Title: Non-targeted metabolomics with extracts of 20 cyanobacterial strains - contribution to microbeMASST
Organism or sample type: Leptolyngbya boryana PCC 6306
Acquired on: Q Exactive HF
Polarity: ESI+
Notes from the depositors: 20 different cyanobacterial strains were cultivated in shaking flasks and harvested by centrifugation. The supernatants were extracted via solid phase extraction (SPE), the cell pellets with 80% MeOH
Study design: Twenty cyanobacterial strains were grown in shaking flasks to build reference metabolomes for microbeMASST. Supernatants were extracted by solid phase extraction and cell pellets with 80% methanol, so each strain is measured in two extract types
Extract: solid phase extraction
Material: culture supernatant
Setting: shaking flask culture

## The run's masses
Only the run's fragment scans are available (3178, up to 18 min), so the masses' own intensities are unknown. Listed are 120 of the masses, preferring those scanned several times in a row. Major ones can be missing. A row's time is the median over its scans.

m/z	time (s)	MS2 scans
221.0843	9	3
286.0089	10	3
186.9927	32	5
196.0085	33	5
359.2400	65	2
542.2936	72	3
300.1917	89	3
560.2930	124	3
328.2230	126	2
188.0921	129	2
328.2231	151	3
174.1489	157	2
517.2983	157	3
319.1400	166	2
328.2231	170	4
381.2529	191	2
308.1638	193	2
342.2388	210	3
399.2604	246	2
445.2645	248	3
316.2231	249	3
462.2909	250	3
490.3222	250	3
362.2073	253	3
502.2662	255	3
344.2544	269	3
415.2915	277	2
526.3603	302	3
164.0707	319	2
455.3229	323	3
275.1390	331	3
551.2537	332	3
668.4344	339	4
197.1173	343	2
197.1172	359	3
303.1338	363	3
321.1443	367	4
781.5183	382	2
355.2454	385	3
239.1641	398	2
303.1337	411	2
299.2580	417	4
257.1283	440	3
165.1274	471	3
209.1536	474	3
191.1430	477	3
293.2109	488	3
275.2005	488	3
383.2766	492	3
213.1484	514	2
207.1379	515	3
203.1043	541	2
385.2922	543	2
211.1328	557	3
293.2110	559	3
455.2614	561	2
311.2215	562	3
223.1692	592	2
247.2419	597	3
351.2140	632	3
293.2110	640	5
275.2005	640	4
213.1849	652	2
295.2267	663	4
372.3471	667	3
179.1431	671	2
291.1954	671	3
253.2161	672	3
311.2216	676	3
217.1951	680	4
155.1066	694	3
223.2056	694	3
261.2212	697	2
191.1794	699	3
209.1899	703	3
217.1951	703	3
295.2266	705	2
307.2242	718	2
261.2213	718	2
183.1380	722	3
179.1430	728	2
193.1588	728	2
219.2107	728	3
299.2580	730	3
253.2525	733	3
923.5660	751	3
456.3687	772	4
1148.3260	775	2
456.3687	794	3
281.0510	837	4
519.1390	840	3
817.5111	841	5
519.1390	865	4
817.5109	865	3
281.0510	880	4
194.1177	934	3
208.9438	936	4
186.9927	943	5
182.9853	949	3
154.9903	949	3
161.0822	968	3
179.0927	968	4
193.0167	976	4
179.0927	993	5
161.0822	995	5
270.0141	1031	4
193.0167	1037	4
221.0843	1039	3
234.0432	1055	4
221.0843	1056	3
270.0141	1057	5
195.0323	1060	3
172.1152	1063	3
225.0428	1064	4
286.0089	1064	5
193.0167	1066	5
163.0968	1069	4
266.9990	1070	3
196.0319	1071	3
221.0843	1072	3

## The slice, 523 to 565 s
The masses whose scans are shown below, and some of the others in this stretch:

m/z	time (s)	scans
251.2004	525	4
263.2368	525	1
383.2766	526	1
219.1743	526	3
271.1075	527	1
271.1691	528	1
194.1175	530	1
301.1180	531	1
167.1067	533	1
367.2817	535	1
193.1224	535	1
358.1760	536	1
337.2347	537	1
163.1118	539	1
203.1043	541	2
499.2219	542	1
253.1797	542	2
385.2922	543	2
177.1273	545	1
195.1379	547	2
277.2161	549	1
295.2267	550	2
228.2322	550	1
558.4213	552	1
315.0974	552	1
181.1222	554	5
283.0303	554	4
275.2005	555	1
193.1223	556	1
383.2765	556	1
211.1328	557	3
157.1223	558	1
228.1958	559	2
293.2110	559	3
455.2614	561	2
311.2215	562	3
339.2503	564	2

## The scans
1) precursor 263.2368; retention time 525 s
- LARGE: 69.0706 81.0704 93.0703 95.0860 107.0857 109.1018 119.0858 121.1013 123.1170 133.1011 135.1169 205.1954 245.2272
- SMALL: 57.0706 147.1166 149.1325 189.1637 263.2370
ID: Ion formula C18H31O+; adduct and structure open. Class: Fatty Acyls.
Peaks:
- 57.0706 C4H9+
- 69.0706 C5H9+
- 81.0704 C6H9+
- 93.0703 C7H9+
- 95.0860 C7H11+
- 107.0857 C8H11+
- 109.1018 C8H13+
- 119.0858 C9H11+
- 121.1013 C9H13+
- 123.1170 C9H15+
- 133.1011 C10H13+
- 135.1169 C10H15+
- 147.1166 C11H15+
- 149.1325 C11H17+
- 189.1637 C14H21+ (C4H10O lost)
- 205.1954 C15H25+ (C3H6O lost)
- 245.2272 C18H29+ (H2O lost)
- 263.2370 C18H31O+ (precursor)

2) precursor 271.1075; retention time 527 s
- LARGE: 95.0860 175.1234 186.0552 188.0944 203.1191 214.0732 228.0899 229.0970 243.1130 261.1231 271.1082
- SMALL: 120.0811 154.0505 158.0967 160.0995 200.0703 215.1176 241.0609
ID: Tentative composition C15H15N2O3+. This ion alone may not settle the call.
Peaks:
- 95.0860 C7H11+
- 120.0811 C8H10N+
- 154.0505 C7H8NO3+
- 158.0967 C11H12N+
- 160.0995 C10H12N2+•
- 186.0552 C11H8NO2+ (C4H7NO lost)
- 188.0944 C11H12N2O+•
- 200.0703 C12H10NO2+ (C3H5NO lost)
- 215.1176 C13H15N2O+ (C2O2 lost)
- 228.0899 C13H12N2O2+•
- 229.0970 C13H13N2O2+ (C2H2O lost)
- 241.0609 C13H9N2O3+ (C2H6 lost)
- 243.1130 C14H15N2O2+ (CO lost)
- 271.1082 C15H15N2O3+ (precursor)

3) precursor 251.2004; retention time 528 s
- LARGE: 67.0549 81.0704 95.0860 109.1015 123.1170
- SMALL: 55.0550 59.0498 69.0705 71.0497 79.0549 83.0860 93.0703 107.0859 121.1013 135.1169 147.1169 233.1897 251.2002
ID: Ion formula C16H27O2+; adduct and structure open. Class: Fatty Acyls.
Peaks:
- 55.0550 C4H7+
- 59.0498 C3H7O+
- 67.0549 C5H7+
- 69.0705 C5H9+
- 71.0497 C4H7O+
- 79.0549 C6H7+
- 81.0704 C6H9+
- 83.0860 C6H11+
- 93.0703 C7H9+
- 95.0860 C7H11+
- 107.0859 C8H11+
- 109.1015 C8H13+
- 121.1013 C9H13+
- 123.1170 C9H15+
- 135.1169 C10H15+
- 147.1169 C11H15+
- 233.1897 C16H25O+ (H2O lost)
- 251.2002 C16H27O2+ (precursor)

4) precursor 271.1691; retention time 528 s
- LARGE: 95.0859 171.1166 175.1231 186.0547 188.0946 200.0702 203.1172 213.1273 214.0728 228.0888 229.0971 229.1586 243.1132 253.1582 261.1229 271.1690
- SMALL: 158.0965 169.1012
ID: Losses from the precursor: H2O to 253.1582, C2H2O to 229.1586. Fragments with one fitting formula: 169.1012 C13H13+, 95.0859 C7H11+. No formula scored well. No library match.

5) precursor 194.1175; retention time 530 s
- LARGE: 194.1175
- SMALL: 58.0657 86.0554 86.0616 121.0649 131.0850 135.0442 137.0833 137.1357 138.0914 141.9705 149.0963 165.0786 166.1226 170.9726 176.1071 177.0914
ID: Ion C11H16NO2+, likely [M+H]+ of C11H15NO2; structure open.
Peaks:
- 58.0657 C3H8N+
- 121.0649 C8H9O+ (C3H7NO lost)
- 131.0850 C10H11+ (CH5NO2 lost)
- 135.0442 C8H7O2+ (C3H9N lost)
- 137.0833 C8H11NO+•
- 138.0914 C8H12NO+ (C3H4O lost)
- 149.0963 C10H13O+ (CH3NO lost)
- 165.0786 C9H11NO2+•
- 166.1226 C10H16NO+ (CO lost)
- 176.1071 C11H14NO+ (H2O lost)
- 177.0914 C11H13O2+ (NH3 lost)
- 194.1175 C11H16NO2+ (precursor)

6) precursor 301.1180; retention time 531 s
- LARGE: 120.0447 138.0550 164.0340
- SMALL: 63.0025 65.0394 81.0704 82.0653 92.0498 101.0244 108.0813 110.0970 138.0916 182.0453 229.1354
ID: Tentative composition C16H17N2O4+.
Peaks:
- 65.0394 C5H5+
- 81.0704 C6H9+
- 82.0653 C5H8N+
- 92.0498 C6H6N+
- 101.0244 C4H5O3+
- 108.0813 C7H10N+
- 110.0970 C7H12N+
- 120.0447 C7H6NO+
- 138.0550 C7H8NO2+
- 138.0916 C8H12NO+
- 164.0340 C8H6NO3+
- 182.0453 C8H8NO4+

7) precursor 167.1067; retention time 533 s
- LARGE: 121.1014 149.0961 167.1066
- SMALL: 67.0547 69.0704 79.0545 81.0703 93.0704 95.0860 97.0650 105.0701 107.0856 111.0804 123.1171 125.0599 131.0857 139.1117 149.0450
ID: Ion C10H15O2+, likely [M+H]+ of C10H14O2; structure open.
Peaks:
- 67.0547 C5H7+
- 69.0704 C5H9+ (C5H6O2 lost)
- 79.0545 C6H7+ (C4H8O2 lost)
- 81.0703 C6H9+ (C4H6O2 lost)
- 93.0704 C7H9+ (C3H6O2 lost)
- 95.0860 C7H11+ (C3H4O2 lost)
- 97.0650 C6H9O+ (C4H6O lost)
- 105.0701 C8H9+ (C2H6O2 lost)
- 107.0856 C8H11+ (C2H4O2 lost)
- 111.0804 C7H11O+ (C3H4O lost)
- 121.1014 C9H13+ (CH2O2 lost)
- 123.1171 C9H15+ (CO2 lost)
- 125.0599 C7H9O2+ (C3H6 lost)
- 131.0857 C10H11+ (2 H2O lost)
- 139.1117 C9H15O+ (CO lost)
- 149.0961 C10H13O+ (H2O lost)
- 167.1066 C10H15O2+ (precursor)

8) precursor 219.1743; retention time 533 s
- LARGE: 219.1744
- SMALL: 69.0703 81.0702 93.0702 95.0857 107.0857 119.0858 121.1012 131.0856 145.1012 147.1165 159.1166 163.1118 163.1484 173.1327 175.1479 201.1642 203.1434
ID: Ion formula C15H23O+; adduct and structure open.
Peaks:
- 69.0703 C5H9+
- 81.0702 C6H9+
- 93.0702 C7H9+
- 95.0857 C7H11+
- 107.0857 C8H11+
- 119.0858 C9H11+
- 121.1012 C9H13+ (C6H10O lost)
- 131.0856 C10H11+ (C5H12O lost)
- 145.1012 C11H13+ (C4H10O lost)
- 147.1165 C11H15+ (C4H8O lost)
- 159.1166 C12H15+ (C3H8O lost)
- 163.1118 C11H15O+ (C4H8 lost)
- 163.1484 C12H19+ (C3H4O lost)
- 173.1327 C13H17+ (C2H6O lost)
- 175.1479 C13H19+ (C2H4O lost)
- 201.1642 C15H21+ (H2O lost)
- 203.1434 C14H19O+ (CH4 lost)
- 219.1744 C15H23O+ (precursor)

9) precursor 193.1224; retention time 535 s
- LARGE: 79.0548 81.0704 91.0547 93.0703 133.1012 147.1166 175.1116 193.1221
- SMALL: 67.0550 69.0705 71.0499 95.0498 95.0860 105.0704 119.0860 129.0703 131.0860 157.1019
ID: Ion formula C12H17O2+; adduct and structure open.
Peaks:
- 67.0550 C5H7+
- 69.0705 C5H9+
- 71.0499 C4H7O+
- 79.0548 C6H7+
- 81.0704 C6H9+
- 91.0547 C7H7+
- 93.0703 C7H9+
- 95.0498 C6H7O+ (C6H10O lost)
- 95.0860 C7H11+ (C5H6O2 lost)
- 105.0704 C8H9+ (C4H8O2 lost)
- 119.0860 C9H11+ (C3H6O2 lost)
- 129.0703 C10H9+
- 131.0860 C10H11+ (C2H6O2 lost)
- 133.1012 C10H13+ (C2H4O2 lost)
- 147.1166 C11H15+ (CH2O2 lost)
- 157.1019 C12H13+ (2 H2O lost)
- 175.1116 C12H15O+ (H2O lost)
- 193.1221 C12H17O2+ (precursor)

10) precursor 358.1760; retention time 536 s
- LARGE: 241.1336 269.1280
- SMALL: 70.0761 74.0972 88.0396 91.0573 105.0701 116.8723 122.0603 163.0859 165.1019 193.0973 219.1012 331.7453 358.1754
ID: Tentative composition C19H24N3O4+.
Peaks:
- 74.0972 C4H12N+
- 122.0603 C7H8NO+
- 165.1019 C9H13N2O+
- 219.1012 C11H13N3O2+•
- 241.1336 C15H17N2O+
- 358.1754 C19H24N3O4+ (precursor)

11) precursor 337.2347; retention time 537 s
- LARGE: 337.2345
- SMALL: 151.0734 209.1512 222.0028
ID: Ion C18H34NaO4+, likely [M+Na]+ of C18H34O4; structure open.
Possible structures for C18H34O4 [M+Na]+ (probability):
- Dibutyl sebacate, CCCCOC(=O)CCCCCCCCC(=O)OCCCC (0.10)
- something else (0.90)
Peaks:
- 151.0734 C7H12NaO2+
- 209.1512 C11H22NaO2+
- 337.2345 C18H34NaO4+ (precursor)

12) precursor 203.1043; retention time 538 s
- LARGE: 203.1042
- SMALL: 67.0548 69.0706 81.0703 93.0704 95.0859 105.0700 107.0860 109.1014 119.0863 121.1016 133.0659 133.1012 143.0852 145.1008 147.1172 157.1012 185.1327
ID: Ion formula C11H16NaO2+; adduct and structure open.
Peaks:
- 67.0548 C5H7+
- 69.0706 C5H9+
- 81.0703 C6H9+
- 93.0704 C7H9+
- 95.0859 C7H11+
- 105.0700 C8H9+ (C3H7NaO2 lost)
- 107.0860 C8H11+ (C3H5NaO2 lost)
- 109.1014 C8H13+ (C3H3NaO2 lost)
- 119.0863 C9H11+ (C2H5NaO2 lost)
- 121.1016 C9H13+ (C2H3NaO2 lost)
- 133.0659 C9H9O+
- 133.1012 C10H13+ (CH3NaO2 lost)
- 143.0852 C11H11+
- 145.1008 C11H13+
- 203.1042 C11H16NaO2+ (precursor)

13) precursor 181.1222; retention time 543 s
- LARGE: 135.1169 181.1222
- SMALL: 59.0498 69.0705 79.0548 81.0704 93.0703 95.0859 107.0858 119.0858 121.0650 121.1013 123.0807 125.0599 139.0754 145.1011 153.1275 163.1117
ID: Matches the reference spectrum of Dihydroactinidiolide. Formula C11H16O2, ion [M+H]+, structure CC1(C)CCCC2(C)OC(=O)C=C12. Class: Benzofurans.
Peaks:
- 59.0498 C3H7O+
- 69.0705 C5H9+
- 79.0548 C6H7+
- 81.0704 C6H9+
- 93.0703 C7H9+ (C4H8O2 lost)
- 95.0859 C7H11+ (C4H6O2 lost)
- 107.0858 C8H11+ (C3H6O2 lost)
- 119.0858 C9H11+ (C2H6O2 lost)
- 121.0650 C8H9O+ (C3H8O lost)
- 121.1013 C9H13+ (C2H4O2 lost)
- 123.0807 C8H11O+ (C3H6O lost)
- 125.0599 C7H9O2+ (C4H8 lost)
- 135.1169 C10H15+ (CH2O2 lost)
- 139.0754 C8H11O2+ (C3H6 lost)
- 145.1011 C11H13+ (2 H2O lost)
- 153.1275 C10H17O+ (CO lost)
- 163.1117 C11H15O+ (H2O lost)
- 181.1222 C11H17O2+ (precursor)

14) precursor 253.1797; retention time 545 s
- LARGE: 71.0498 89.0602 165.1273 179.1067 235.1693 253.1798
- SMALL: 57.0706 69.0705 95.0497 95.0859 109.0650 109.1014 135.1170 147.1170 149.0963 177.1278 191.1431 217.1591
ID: Ion C15H25O3+, likely [M+H]+ of C15H24O3; structure open.
Peaks:
- 57.0706 C4H9+
- 69.0705 C5H9+
- 71.0498 C4H7O+
- 95.0497 C6H7O+
- 95.0859 C7H11+
- 109.0650 C7H9O+
- 109.1014 C8H13+
- 135.1170 C10H15+
- 147.1170 C11H15+
- 149.0963 C10H13O+
- 165.1273 C11H17O+ (C4H8O2 lost)
- 177.1278 C12H17O+ (C3H8O2 lost)
- 179.1067 C11H15O2+ (C4H10O lost)
- 191.1431 C13H19O+ (C2H6O2 lost)
- 217.1591 C15H21O+ (2 H2O lost)
- 235.1693 C15H23O2+ (H2O lost)
- 253.1798 C15H25O3+ (precursor)

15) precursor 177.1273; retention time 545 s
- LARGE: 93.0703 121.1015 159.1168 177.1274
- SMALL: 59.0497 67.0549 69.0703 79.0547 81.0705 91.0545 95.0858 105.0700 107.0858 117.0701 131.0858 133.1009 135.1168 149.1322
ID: Ion formula C12H17O+; adduct and structure open.
Peaks:
- 59.0497 C3H7O+
- 67.0549 C5H7+
- 69.0703 C5H9+
- 79.0547 C6H7+ (C6H10O lost)
- 81.0705 C6H9+ (C6H8O lost)
- 91.0545 C7H7+ (C5H10O lost)
- 93.0703 C7H9+ (C5H8O lost)
- 95.0858 C7H11+ (C5H6O lost)
- 105.0700 C8H9+ (C4H8O lost)
- 107.0858 C8H11+ (C4H6O lost)
- 117.0701 C9H9+ (C3H8O lost)
- 121.1015 C9H13+ (C3H4O lost)
- 131.0858 C10H11+ (C2H6O lost)
- 133.1009 C10H13+ (C2H4O lost)
- 135.1168 C10H15+ (C2H2O lost)
- 149.1322 C11H17+ (CO lost)
- 159.1168 C12H15+ (H2O lost)
- 177.1274 C12H17O+ (precursor)

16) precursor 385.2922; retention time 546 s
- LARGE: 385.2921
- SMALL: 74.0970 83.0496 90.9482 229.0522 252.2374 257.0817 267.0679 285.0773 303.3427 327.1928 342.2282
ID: Fragments with one fitting formula: 83.0496 C5H7O+, 74.0970 C4H12N+. No formula scored well. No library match.

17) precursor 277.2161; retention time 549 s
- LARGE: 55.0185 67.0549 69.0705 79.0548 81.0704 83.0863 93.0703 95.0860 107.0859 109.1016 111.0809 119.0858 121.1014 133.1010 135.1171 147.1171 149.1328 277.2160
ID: Ion formula C18H29O2+; adduct and structure open.
Peaks:
- 55.0185 C3H3O+
- 67.0549 C5H7+
- 69.0705 C5H9+
- 79.0548 C6H7+
- 81.0704 C6H9+
- 83.0863 C6H11+
- 93.0703 C7H9+
- 95.0860 C7H11+
- 107.0859 C8H11+
- 109.1016 C8H13+
- 111.0809 C7H11O+
- 119.0858 C9H11+
- 121.1014 C9H13+
- 133.1010 C10H13+
- 135.1171 C10H15+
- 147.1171 C11H15+
- 149.1328 C11H17+
- 277.2160 C18H29O2+ (precursor)

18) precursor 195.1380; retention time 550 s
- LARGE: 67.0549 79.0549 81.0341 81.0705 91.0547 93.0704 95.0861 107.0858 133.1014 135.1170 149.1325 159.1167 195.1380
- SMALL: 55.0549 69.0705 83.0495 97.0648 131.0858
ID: Ion formula C12H19O2+; adduct and structure open.
Peaks:
- 55.0549 C4H7+
- 67.0549 C5H7+
- 69.0705 C5H9+
- 79.0549 C6H7+
- 81.0341 C5H5O+
- 81.0705 C6H9+
- 83.0495 C5H7O+
- 91.0547 C7H7+
- 93.0704 C7H9+
- 95.0861 C7H11+
- 97.0648 C6H9O+ (C6H10O lost)
- 107.0858 C8H11+ (C4H8O2 lost)
- 131.0858 C10H11+
- 133.1014 C10H13+ (C2H6O2 lost)
- 135.1170 C10H15+ (C2H4O2 lost)
- 149.1325 C11H17+ (CH2O2 lost)
- 159.1167 C12H15+ (2 H2O lost)
- 195.1380 C12H19O2+ (precursor)

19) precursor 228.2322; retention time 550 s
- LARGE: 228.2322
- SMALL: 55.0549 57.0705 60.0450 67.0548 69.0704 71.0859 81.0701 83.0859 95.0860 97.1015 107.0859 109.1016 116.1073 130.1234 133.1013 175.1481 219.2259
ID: Ion C14H30NO+, likely [M+H]+ of C14H29NO; structure open.
Peaks:
- 55.0549 C4H7+
- 57.0705 C4H9+
- 60.0450 C2H6NO+
- 67.0548 C5H7+
- 69.0704 C5H9+
- 71.0859 C5H11+
- 81.0701 C6H9+
- 83.0859 C6H11+
- 95.0860 C7H11+
- 97.1015 C7H13+
- 107.0859 C8H11+
- 109.1016 C8H13+
- 116.1073 C6H14NO+
- 130.1234 C7H16NO+ (C7H14 lost)
- 228.2322 C14H30NO+ (precursor)

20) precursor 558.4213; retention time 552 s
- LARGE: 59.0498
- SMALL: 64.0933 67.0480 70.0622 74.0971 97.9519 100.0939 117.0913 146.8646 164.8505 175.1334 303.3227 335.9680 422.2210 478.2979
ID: Ion formula C27H60NO10+; adduct and structure open. This ion alone may not settle the call.
Peaks:
- 59.0498 C3H7O+
- 117.0913 C6H13O2+
- 175.1334 C9H19O3+

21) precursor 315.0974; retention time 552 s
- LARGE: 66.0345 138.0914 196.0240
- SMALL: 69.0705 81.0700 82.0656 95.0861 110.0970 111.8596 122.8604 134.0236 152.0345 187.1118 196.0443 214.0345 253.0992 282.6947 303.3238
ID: Level 4: C16H14N2O5 | [M+H]+.
Peaks:
- 66.0345 C4H4N+
- 134.0236 C7H4NO2+
- 187.1118 C13H15O+
- 196.0240 C8H6NO5+

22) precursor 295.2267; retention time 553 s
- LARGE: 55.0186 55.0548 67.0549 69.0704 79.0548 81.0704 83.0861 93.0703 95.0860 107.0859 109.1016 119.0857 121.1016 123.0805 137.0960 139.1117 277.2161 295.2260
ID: Ion formula C18H31O3+; adduct and structure open.
Peaks:
- 55.0186 C3H3O+
- 55.0548 C4H7+
- 67.0549 C5H7+
- 69.0704 C5H9+
- 79.0548 C6H7+
- 81.0704 C6H9+
- 83.0861 C6H11+
- 93.0703 C7H9+
- 95.0860 C7H11+
- 107.0859 C8H11+
- 109.1016 C8H13+
- 119.0857 C9H11+
- 121.1016 C9H13+
- 123.0805 C8H11O+
- 137.0960 C9H13O+
- 139.1117 C9H15O+
- 277.2161 C18H29O2+ (H2O lost)
- 295.2260 C18H31O3+ (precursor)

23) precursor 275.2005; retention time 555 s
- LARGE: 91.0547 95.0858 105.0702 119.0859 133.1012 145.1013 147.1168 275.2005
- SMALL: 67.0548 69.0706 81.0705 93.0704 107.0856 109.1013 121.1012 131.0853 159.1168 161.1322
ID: Ion formula C18H27O2+; adduct and structure open. Class: Fatty Acyls.
Peaks:
- 67.0548 C5H7+
- 69.0706 C5H9+
- 81.0705 C6H9+
- 91.0547 C7H7+
- 93.0704 C7H9+
- 95.0858 C7H11+
- 105.0702 C8H9+
- 107.0856 C8H11+
- 109.1013 C8H13+
- 119.0859 C9H11+
- 121.1012 C9H13+
- 131.0853 C10H11+
- 133.1012 C10H13+
- 145.1013 C11H13+
- 147.1168 C11H15+
- 159.1168 C12H15+
- 161.1322 C12H17+
- 275.2005 C18H27O2+ (precursor)

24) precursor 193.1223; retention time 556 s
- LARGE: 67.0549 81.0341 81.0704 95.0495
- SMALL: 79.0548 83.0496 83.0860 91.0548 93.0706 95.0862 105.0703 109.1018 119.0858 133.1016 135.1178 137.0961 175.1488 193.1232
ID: Ion formula C12H17O2+; adduct and structure open.
Peaks:
- 67.0549 C5H7+
- 79.0548 C6H7+
- 81.0341 C5H5O+
- 81.0704 C6H9+
- 83.0496 C5H7O+
- 83.0860 C6H11+
- 91.0548 C7H7+
- 93.0706 C7H9+
- 95.0495 C6H7O+ (C6H10O lost)
- 95.0862 C7H11+ (C5H6O2 lost)
- 105.0703 C8H9+ (C4H8O2 lost)
- 109.1018 C8H13+ (C4H4O2 lost)
- 119.0858 C9H11+ (C3H6O2 lost)
- 133.1016 C10H13+ (C2H4O2 lost)
- 135.1178 C10H15+ (C2H2O2 lost)
- 137.0961 C9H13O+ (C3H4O lost)
- 193.1232 C12H17O2+ (precursor)

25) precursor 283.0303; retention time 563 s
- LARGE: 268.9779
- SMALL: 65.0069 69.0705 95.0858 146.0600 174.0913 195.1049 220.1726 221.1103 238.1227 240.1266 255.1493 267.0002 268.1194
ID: Fragments with one fitting formula: 69.0705 C5H9+. No formula scored well. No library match.

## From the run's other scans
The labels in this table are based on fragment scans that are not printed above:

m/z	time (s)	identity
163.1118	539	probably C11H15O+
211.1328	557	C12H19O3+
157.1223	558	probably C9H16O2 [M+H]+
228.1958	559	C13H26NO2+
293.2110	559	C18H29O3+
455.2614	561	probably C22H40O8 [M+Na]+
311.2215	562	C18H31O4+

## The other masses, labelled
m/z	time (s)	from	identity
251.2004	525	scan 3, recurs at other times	C16H27O2+ (perhaps background, or a peak's tail)
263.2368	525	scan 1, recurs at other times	C18H31O+ (perhaps background, or a peak's tail)
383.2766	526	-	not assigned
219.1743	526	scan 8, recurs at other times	C15H23O+ (perhaps background, or a peak's tail)
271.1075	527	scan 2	tentatively C15H15N2O3+
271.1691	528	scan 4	not assigned
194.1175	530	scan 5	probably C11H15NO2 [M+H]+
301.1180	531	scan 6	tentatively C16H17N2O4+
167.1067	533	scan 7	probably C10H14O2 [M+H]+
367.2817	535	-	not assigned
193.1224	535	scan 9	C12H17O2+
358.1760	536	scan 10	tentatively C19H24N3O4+
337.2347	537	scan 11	probably C18H34O4 [M+Na]+
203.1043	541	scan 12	C11H16NaO2+
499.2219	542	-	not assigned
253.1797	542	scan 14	probably C15H24O3 [M+H]+
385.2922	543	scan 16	not assigned
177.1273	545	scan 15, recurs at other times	C12H17O+ (perhaps background, or a peak's tail)
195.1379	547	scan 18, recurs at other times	C12H19O2+ (perhaps background, or a peak's tail)
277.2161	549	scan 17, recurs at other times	C18H29O2+ (perhaps background, or a peak's tail)
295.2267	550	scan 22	C18H31O3+
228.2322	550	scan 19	probably C14H29NO [M+H]+
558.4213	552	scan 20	probably C27H60NO10+
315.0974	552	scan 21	probably C16H14N2O5 [M+H]+
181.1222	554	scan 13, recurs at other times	putatively Dihydroactinidiolide, C11H16O2 [M+H]+ (perhaps background, or a peak's tail)
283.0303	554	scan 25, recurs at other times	not assigned (perhaps background, or a peak's tail)
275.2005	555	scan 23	C18H27O2+
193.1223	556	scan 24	C12H17O2+
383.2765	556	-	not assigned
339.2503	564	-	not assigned